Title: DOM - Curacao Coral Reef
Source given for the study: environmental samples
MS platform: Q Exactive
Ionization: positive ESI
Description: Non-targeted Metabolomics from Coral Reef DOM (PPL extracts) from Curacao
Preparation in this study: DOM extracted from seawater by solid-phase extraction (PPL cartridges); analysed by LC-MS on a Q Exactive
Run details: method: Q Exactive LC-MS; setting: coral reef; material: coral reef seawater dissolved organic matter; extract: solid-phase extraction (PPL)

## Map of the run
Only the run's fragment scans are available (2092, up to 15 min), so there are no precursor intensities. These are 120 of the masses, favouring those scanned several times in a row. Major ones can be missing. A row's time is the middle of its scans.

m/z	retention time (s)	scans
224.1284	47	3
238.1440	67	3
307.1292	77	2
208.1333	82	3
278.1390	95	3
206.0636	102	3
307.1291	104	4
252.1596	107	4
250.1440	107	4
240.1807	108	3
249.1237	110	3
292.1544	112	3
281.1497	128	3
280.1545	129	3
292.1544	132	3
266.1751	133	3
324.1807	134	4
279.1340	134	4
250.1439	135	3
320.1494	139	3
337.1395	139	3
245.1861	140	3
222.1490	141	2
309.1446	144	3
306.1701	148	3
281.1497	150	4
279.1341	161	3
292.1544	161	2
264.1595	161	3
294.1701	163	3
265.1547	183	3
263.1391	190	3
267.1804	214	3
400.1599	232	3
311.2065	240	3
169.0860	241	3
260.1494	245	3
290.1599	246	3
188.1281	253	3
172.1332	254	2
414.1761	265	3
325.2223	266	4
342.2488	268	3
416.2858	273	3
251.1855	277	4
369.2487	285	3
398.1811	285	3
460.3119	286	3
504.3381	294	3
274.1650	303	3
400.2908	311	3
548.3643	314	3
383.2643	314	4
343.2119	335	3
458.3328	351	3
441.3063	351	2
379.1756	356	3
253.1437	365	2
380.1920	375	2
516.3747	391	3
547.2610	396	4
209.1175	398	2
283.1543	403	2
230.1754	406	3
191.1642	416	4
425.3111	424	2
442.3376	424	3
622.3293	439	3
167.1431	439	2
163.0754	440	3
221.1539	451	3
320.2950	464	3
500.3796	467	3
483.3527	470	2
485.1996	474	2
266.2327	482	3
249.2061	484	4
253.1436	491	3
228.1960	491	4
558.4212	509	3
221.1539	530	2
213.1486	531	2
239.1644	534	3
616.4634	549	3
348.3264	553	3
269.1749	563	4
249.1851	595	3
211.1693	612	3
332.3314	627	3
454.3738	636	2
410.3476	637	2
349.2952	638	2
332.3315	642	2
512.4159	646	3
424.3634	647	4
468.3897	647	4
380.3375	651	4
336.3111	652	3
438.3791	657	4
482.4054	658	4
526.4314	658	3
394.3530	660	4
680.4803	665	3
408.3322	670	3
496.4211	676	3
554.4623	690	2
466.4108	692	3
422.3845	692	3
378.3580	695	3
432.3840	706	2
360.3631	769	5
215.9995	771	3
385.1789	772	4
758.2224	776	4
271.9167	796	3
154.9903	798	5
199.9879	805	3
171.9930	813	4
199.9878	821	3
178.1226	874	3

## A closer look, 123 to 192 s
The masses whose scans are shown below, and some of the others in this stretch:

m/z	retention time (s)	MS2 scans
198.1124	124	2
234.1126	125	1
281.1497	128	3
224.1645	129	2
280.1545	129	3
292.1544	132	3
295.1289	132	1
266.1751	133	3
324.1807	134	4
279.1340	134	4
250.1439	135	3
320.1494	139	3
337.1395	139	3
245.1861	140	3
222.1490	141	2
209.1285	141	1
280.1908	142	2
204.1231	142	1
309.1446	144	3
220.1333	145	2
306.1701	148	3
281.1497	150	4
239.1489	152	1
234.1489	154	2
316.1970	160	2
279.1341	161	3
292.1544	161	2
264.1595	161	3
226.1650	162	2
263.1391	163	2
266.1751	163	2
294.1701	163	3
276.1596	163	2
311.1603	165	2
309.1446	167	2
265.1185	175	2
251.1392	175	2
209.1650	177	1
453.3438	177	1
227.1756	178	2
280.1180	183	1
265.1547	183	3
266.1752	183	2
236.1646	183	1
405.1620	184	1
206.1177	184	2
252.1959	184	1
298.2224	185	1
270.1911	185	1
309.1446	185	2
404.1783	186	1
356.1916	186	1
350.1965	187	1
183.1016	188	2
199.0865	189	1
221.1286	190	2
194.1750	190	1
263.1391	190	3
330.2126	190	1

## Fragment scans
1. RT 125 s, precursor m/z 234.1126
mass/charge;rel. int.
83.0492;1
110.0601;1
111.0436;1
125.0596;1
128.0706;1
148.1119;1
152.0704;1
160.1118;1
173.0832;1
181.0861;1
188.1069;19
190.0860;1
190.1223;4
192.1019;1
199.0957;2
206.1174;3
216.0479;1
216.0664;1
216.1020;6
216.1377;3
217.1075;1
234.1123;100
The ion is C13H16NO3+.
Fragment ions:
- 83.0492 = C5H7O+
- 111.0436 = C6H7O2+
- 125.0596 = C7H9O2+
- 128.0706 = C6H10NO2+
- 148.1119 = C10H14N+
- 160.1118 = C11H14N+
- 181.0861 = C10H13O3+
- 188.1069 = C12H14NO+
- 190.0860 = C11H12NO2+
- 190.1223 = C12H16NO+
- 192.1019 = C11H14NO2+
- 206.1174 = C12H16NO2+
- 216.1020 = C13H14NO2+
- 234.1123 = precursor

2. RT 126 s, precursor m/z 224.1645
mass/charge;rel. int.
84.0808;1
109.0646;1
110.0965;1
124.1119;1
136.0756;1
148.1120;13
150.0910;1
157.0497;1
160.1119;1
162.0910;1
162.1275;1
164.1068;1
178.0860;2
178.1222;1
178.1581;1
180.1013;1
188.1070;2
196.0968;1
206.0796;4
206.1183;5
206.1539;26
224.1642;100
C13H22NO2+; most likely C13H21NO2 as [M+H]+. No structure assigned.
Fragment ions:
- 110.0965 = C7H12N+
- 148.1120 = C10H14N+
- 150.0910 = C9H12NO+
- 178.1222 = C11H16NO+
- 206.1539 = C13H20NO+
- 224.1642 = precursor

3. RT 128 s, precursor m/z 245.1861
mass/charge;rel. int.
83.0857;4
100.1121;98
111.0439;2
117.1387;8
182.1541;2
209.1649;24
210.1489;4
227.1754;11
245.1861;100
C12H25N2O3+; most likely C12H24N2O3 as [M+H]+. No structure assigned.
Fragment ions:
- 83.0857 = C6H11+
- 100.1121 = C6H14N+
- 117.1387 = C6H17N2+
- 209.1649 = C12H21N2O+
- 210.1489 = C12H20NO2+
- 227.1754 = C12H23N2O2+
- 245.1861 = precursor
Structure candidates for C12H24N2O3 [M+H]+, most likely first:
- 6-(6-aminohexylamino)-6-oxohexanoic acid, NCCCCCCNC(=O)CCCCC(=O)O (in silico) (0.22)
- other (0.78)

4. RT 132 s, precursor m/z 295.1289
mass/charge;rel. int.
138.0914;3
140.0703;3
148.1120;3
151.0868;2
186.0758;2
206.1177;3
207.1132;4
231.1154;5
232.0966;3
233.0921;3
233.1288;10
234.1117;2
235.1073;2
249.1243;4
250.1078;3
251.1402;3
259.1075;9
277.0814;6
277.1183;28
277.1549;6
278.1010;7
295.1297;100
The ion is C14H19N2O5+.
Fragment ions:
- 138.0914 = C8H12NO+
- 140.0703 = C7H10NO2+
- 148.1120 = C10H14N+
- 151.0868 = C8H11N2O+
- 186.0758 = C8H12NO4+
- 206.1177 = C12H16NO2+
- 207.1132 = C11H15N2O2+
- 232.0966 = C13H14NO3+
- 233.0921 = C12H13N2O3+
- 233.1288 = C13H17N2O2+
- 234.1117 = C13H16NO3+
- 235.1073 = C12H15N2O3+
- 250.1078 = C13H16NO4+
- 259.1075 = C14H15N2O3+
- 277.1183 = C14H17N2O4+
- 295.1297 = precursor

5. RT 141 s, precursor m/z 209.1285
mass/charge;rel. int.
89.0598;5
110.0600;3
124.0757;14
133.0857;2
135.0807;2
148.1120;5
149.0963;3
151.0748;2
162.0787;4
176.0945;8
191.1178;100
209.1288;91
The ion is C11H17N2O2+.
Fragment ions:
- 124.0757 = C7H10NO+
- 148.1120 = C10H14N+
- 191.1178 = C11H15N2O+
- 209.1288 = precursor

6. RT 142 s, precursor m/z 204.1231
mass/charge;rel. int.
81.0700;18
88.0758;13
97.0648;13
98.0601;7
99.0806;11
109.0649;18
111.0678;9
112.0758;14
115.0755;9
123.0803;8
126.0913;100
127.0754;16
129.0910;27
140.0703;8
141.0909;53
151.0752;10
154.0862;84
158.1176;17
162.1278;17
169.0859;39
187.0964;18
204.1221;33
The ion is C9H18NO4+.
Fragment ions:
- 81.0700 = C6H9+
- 97.0648 = C6H9O+
- 99.0806 = C6H11O+
- 109.0649 = C7H9O+
- 115.0755 = C6H11O2+
- 123.0803 = C8H11O+
- 127.0754 = C7H11O2+
- 129.0910 = C7H13O2+
- 141.0909 = C8H13O2+
- 151.0752 = C9H11O2+
- 154.0862 = C8H12NO2+
- 158.1176 = C8H16NO2+
- 169.0859 = C9H13O3+
- 187.0964 = C9H15O4+
- 204.1221 = precursor

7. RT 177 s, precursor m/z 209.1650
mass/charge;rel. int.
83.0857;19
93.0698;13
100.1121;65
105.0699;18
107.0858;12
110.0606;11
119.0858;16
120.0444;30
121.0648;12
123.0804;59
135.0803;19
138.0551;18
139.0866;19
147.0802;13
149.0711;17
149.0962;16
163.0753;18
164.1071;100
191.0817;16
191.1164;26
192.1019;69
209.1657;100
The ion is C12H21N2O+.
Fragment ions:
- 83.0857 = C6H11+
- 93.0698 = C7H9+
- 100.1121 = C6H14N+
- 105.0699 = C8H9+
- 107.0858 = C8H11+
- 110.0606 = C6H8NO+
- 119.0858 = C9H11+
- 121.0648 = C8H9O+
- 123.0804 = C8H11O+
- 135.0803 = C9H11O+
- 139.0866 = C7H11N2O+
- 149.0962 = C10H13O+
- 164.1071 = C10H14NO+
- 209.1657 = precursor

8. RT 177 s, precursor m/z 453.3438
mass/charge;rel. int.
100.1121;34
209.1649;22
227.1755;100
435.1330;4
The ion is C24H45N4O4+.
Fragment ions:
- 100.1121 = C6H14N+
- 209.1649 = C12H21N2O+
- 227.1755 = C12H23N2O2+

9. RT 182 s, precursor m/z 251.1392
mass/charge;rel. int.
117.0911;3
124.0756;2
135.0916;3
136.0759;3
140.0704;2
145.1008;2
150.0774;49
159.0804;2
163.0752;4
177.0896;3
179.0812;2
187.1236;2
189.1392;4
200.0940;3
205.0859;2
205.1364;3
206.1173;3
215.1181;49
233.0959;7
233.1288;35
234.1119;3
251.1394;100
C13H19N2O3+; most likely C13H18N2O3 as [M+H]+. No structure assigned.
Fragment ions:
- 117.0911 = C6H13O2+
- 124.0756 = C7H10NO+
- 135.0916 = C8H11N2+
- 136.0759 = C8H10NO+
- 140.0704 = C7H10NO2+
- 145.1008 = C11H13+
- 159.0804 = C11H11O+
- 163.0752 = C10H11O2+
- 179.0812 = C9H11N2O2+
- 187.1236 = C12H15N2+
- 189.1392 = C12H17N2+
- 205.0859 = C12H13O3+
- 206.1173 = C12H16NO2+
- 215.1181 = C13H15N2O+
- 233.1288 = C13H17N2O2+
- 234.1119 = C13H16NO3+
- 251.1394 = precursor

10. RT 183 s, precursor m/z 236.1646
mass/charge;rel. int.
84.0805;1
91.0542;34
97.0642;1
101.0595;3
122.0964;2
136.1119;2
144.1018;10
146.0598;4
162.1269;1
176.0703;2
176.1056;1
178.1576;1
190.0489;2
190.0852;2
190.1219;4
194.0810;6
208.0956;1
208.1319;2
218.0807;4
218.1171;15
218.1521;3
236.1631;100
C14H22NO2+; most likely C14H21NO2 as [M+H]+. No structure assigned.
Fragment ions:
- 91.0542 = C7H7+
- 101.0595 = C5H9O2+
- 122.0964 = C8H12N+
- 136.1119 = C9H14N+
- 144.1018 = C7H14NO2+
- 190.1219 = C12H16NO+
- 236.1631 = precursor
Structure candidates for C14H21NO2 [M+H]+, most likely first:
- 5-(1-phenylpropan-2-ylamino)pentanoic acid, CC(Cc1ccccc1)NCCCCC(=O)O (0.18)
- 3-methyl-2-(1-phenylpropan-2-ylamino)butanoic acid, CC(Cc1ccccc1)NC(C(=O)O)C(C)C (0.04)
- other (0.78)

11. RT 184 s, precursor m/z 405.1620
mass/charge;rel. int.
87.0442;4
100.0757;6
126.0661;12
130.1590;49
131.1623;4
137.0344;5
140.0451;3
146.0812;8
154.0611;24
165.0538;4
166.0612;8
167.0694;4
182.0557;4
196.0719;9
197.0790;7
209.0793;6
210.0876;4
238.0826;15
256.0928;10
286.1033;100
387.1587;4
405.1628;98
Ranked ion formulas (unconfirmed): C15H25N4O9+ 0.76. If right, neutral C15H24N4O9, [M+H]+. Assuming C15H25N4O9+: fragment formulas: 286.1033 C11H16N3O6+, 256.0928 C10H14N3O5+, 238.0826 C10H12N3O4+, 210.0876 C9H12N3O3+, 196.0719 C8H10N3O3+, 167.0694 C9H11O3+, 166.0612 C7H8N3O2+, 165.0538 C9H9O3+, 154.0611 C6H8N3O2+, 146.0812 C6H12NO3+, 137.0344 C6H5N2O2+, 130.1590 C8H20N+, 126.0661 C5H8N3O+, 100.0757 C5H10NO+, 87.0442 C4H7O2+.

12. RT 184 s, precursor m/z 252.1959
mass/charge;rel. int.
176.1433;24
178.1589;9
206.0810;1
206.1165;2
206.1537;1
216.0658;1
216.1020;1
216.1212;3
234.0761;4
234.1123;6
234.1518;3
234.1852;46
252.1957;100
The ion is C15H26NO2+.
Fragment ions:
- 176.1433 = C12H18N+
- 178.1589 = C12H20N+
- 234.1852 = C15H24NO+
- 252.1957 = precursor

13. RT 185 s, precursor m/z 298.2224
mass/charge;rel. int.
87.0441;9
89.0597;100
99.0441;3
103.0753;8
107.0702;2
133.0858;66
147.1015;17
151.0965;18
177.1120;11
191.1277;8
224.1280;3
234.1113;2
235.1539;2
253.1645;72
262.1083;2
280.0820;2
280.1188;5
C13H32NO6+; most likely C13H28O6 as [M+NH4]+. No structure assigned. Class: Organooxygen compounds.
Fragment ions:
- 87.0441 = C4H7O2+
- 89.0597 = C4H9O2+
- 103.0753 = C5H11O2+
- 133.0858 = C6H13O3+
- 147.1015 = C7H15O3+
- 151.0965 = C6H15O4+
- 253.1645 = C11H25O6+

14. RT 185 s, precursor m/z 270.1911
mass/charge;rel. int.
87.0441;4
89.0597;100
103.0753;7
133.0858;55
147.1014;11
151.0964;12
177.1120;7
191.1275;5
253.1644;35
C11H28NO6+; most likely C11H24O6 as [M+NH4]+. No structure assigned. Class: Organooxygen compounds.
Fragment ions:
- 89.0597 = C4H9O2+
- 103.0753 = C5H11O2+
- 133.0858 = C6H13O3+
- 147.1014 = C7H15O3+
- 151.0964 = C6H15O4+
- 177.1120 = C8H17O4+
- 191.1275 = C9H19O4+
- 253.1644 = C11H25O6+
Structure candidates for C11H24O6 [M+NH4]+, most likely first:
- CC(CO)OCCOCCOCCOCCO (in silico) (0.10)
- CC(O)COCCOCCOCCOCCO (0.10)
- 2,5,8,11,14-Pentaoxahexadecan-16-ol, COCCOCCOCCOCCOCCO (0.07)
- other (0.73)

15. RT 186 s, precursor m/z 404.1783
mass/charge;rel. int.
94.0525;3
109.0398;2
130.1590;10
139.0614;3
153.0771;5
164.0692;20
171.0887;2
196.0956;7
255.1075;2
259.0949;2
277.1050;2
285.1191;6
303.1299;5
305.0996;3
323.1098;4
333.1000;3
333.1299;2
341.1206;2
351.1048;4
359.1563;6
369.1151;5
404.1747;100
Mass differences fit CH3NO to 359.1563. Small ions: 153.0771 C6H9N4O+, 139.0614 C5H7N4O+, 130.1590 C8H20N+, 109.0398 C5H5N2O+.

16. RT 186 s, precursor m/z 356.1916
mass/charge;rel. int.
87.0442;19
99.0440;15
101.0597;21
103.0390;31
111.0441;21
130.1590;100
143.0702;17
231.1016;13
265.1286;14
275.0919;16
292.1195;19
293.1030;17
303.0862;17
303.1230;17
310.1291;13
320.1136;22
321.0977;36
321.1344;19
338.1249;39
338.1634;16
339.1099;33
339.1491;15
Best ion formula, uncertain: C14H30NO9+.

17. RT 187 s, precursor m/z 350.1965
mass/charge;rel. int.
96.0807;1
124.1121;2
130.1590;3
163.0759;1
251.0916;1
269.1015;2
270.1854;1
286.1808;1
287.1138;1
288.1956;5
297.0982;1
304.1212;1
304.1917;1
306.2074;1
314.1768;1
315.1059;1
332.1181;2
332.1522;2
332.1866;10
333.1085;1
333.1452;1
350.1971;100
Best ion formula, uncertain: C19H28NO5+.
Fragment ions:
- 96.0807 = C6H10N+
- 124.1121 = C8H14N+
- 130.1590 = C8H20N+
- 163.0759 = C10H11O2+
- 251.0916 = C13H15O5+
- 270.1854 = C18H24NO+
- 286.1808 = C18H24NO2+
- 288.1956 = C18H26NO2+
- 332.1866 = C19H26NO4+
- 350.1971 = precursor

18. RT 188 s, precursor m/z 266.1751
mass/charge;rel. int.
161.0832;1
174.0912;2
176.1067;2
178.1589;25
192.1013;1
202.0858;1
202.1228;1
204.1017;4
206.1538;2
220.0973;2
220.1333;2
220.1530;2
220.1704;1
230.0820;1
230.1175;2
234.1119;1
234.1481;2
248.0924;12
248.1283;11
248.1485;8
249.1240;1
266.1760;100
Best ion formula, uncertain: C15H24NO3+.

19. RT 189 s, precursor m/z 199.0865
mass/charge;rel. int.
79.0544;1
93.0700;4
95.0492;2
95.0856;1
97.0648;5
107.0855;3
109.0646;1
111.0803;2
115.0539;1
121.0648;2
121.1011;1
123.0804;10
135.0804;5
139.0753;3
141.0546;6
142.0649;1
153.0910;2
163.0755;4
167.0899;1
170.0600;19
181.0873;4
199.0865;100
C12H11N2O+; most likely C12H10N2O as [M+H]+. No structure assigned.

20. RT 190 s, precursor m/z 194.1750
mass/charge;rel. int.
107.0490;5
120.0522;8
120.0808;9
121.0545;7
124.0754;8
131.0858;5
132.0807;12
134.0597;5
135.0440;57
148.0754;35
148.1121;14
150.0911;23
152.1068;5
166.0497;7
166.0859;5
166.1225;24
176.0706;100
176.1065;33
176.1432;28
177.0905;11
Unknown.

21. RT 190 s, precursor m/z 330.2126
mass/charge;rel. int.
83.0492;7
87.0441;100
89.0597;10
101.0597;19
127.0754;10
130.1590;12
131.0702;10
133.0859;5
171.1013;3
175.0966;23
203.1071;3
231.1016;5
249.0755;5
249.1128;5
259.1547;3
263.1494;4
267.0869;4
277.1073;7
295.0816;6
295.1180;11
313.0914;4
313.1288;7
C13H32NO8+; most likely C13H28O8 as [M+NH4]+. No structure assigned. A better scan would help confirm this.
Fragment ions:
- 83.0492 = C5H7O+
- 87.0441 = C4H7O2+
- 89.0597 = C4H9O2+
- 101.0597 = C5H9O2+
- 127.0754 = C7H11O2+
- 131.0702 = C6H11O3+
- 133.0859 = C6H13O3+
- 175.0966 = C8H15O4+

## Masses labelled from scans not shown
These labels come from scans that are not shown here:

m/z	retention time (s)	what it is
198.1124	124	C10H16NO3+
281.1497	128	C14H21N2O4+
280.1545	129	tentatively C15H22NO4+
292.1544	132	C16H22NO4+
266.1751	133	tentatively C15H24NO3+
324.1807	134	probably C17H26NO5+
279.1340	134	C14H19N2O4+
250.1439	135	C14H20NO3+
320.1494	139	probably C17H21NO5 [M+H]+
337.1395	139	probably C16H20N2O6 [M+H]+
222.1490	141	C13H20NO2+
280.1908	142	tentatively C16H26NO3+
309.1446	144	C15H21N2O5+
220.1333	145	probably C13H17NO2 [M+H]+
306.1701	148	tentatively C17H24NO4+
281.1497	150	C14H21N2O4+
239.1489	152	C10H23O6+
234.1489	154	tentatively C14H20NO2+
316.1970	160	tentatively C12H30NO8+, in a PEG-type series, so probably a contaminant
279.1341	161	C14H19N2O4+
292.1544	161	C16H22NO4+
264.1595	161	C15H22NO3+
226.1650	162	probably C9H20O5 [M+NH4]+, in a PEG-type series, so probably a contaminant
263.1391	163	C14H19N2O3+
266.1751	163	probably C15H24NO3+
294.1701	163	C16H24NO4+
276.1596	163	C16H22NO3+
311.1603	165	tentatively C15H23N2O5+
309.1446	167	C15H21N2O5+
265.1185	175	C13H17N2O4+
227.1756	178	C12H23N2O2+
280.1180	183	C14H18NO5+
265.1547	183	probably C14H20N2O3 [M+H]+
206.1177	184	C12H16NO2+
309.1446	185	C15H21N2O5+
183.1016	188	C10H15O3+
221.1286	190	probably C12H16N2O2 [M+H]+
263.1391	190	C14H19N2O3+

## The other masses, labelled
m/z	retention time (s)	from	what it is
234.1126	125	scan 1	C13H16NO3+
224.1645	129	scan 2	probably C13H21NO2 [M+H]+
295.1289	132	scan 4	C14H19N2O5+
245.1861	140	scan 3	probably C12H24N2O3 [M+H]+
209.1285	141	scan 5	C11H17N2O2+
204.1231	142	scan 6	C9H18NO4+
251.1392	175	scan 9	probably C13H18N2O3 [M+H]+
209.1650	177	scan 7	C12H21N2O+
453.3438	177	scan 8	C24H45N4O4+
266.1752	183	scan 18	tentatively C15H24NO3+
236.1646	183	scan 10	probably C14H21NO2 [M+H]+
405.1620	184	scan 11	unlabelled
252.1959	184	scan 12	C15H26NO2+
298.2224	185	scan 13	probably C13H28O6 [M+NH4]+
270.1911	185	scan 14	probably C11H24O6 [M+NH4]+, in a PEG-type series, so probably a contaminant
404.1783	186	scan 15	unlabelled
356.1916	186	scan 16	tentatively C14H30NO9+
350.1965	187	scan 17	tentatively C19H28NO5+
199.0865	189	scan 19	probably C12H10N2O [M+H]+
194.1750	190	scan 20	unlabelled
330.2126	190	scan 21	probably C13H28O8 [M+NH4]+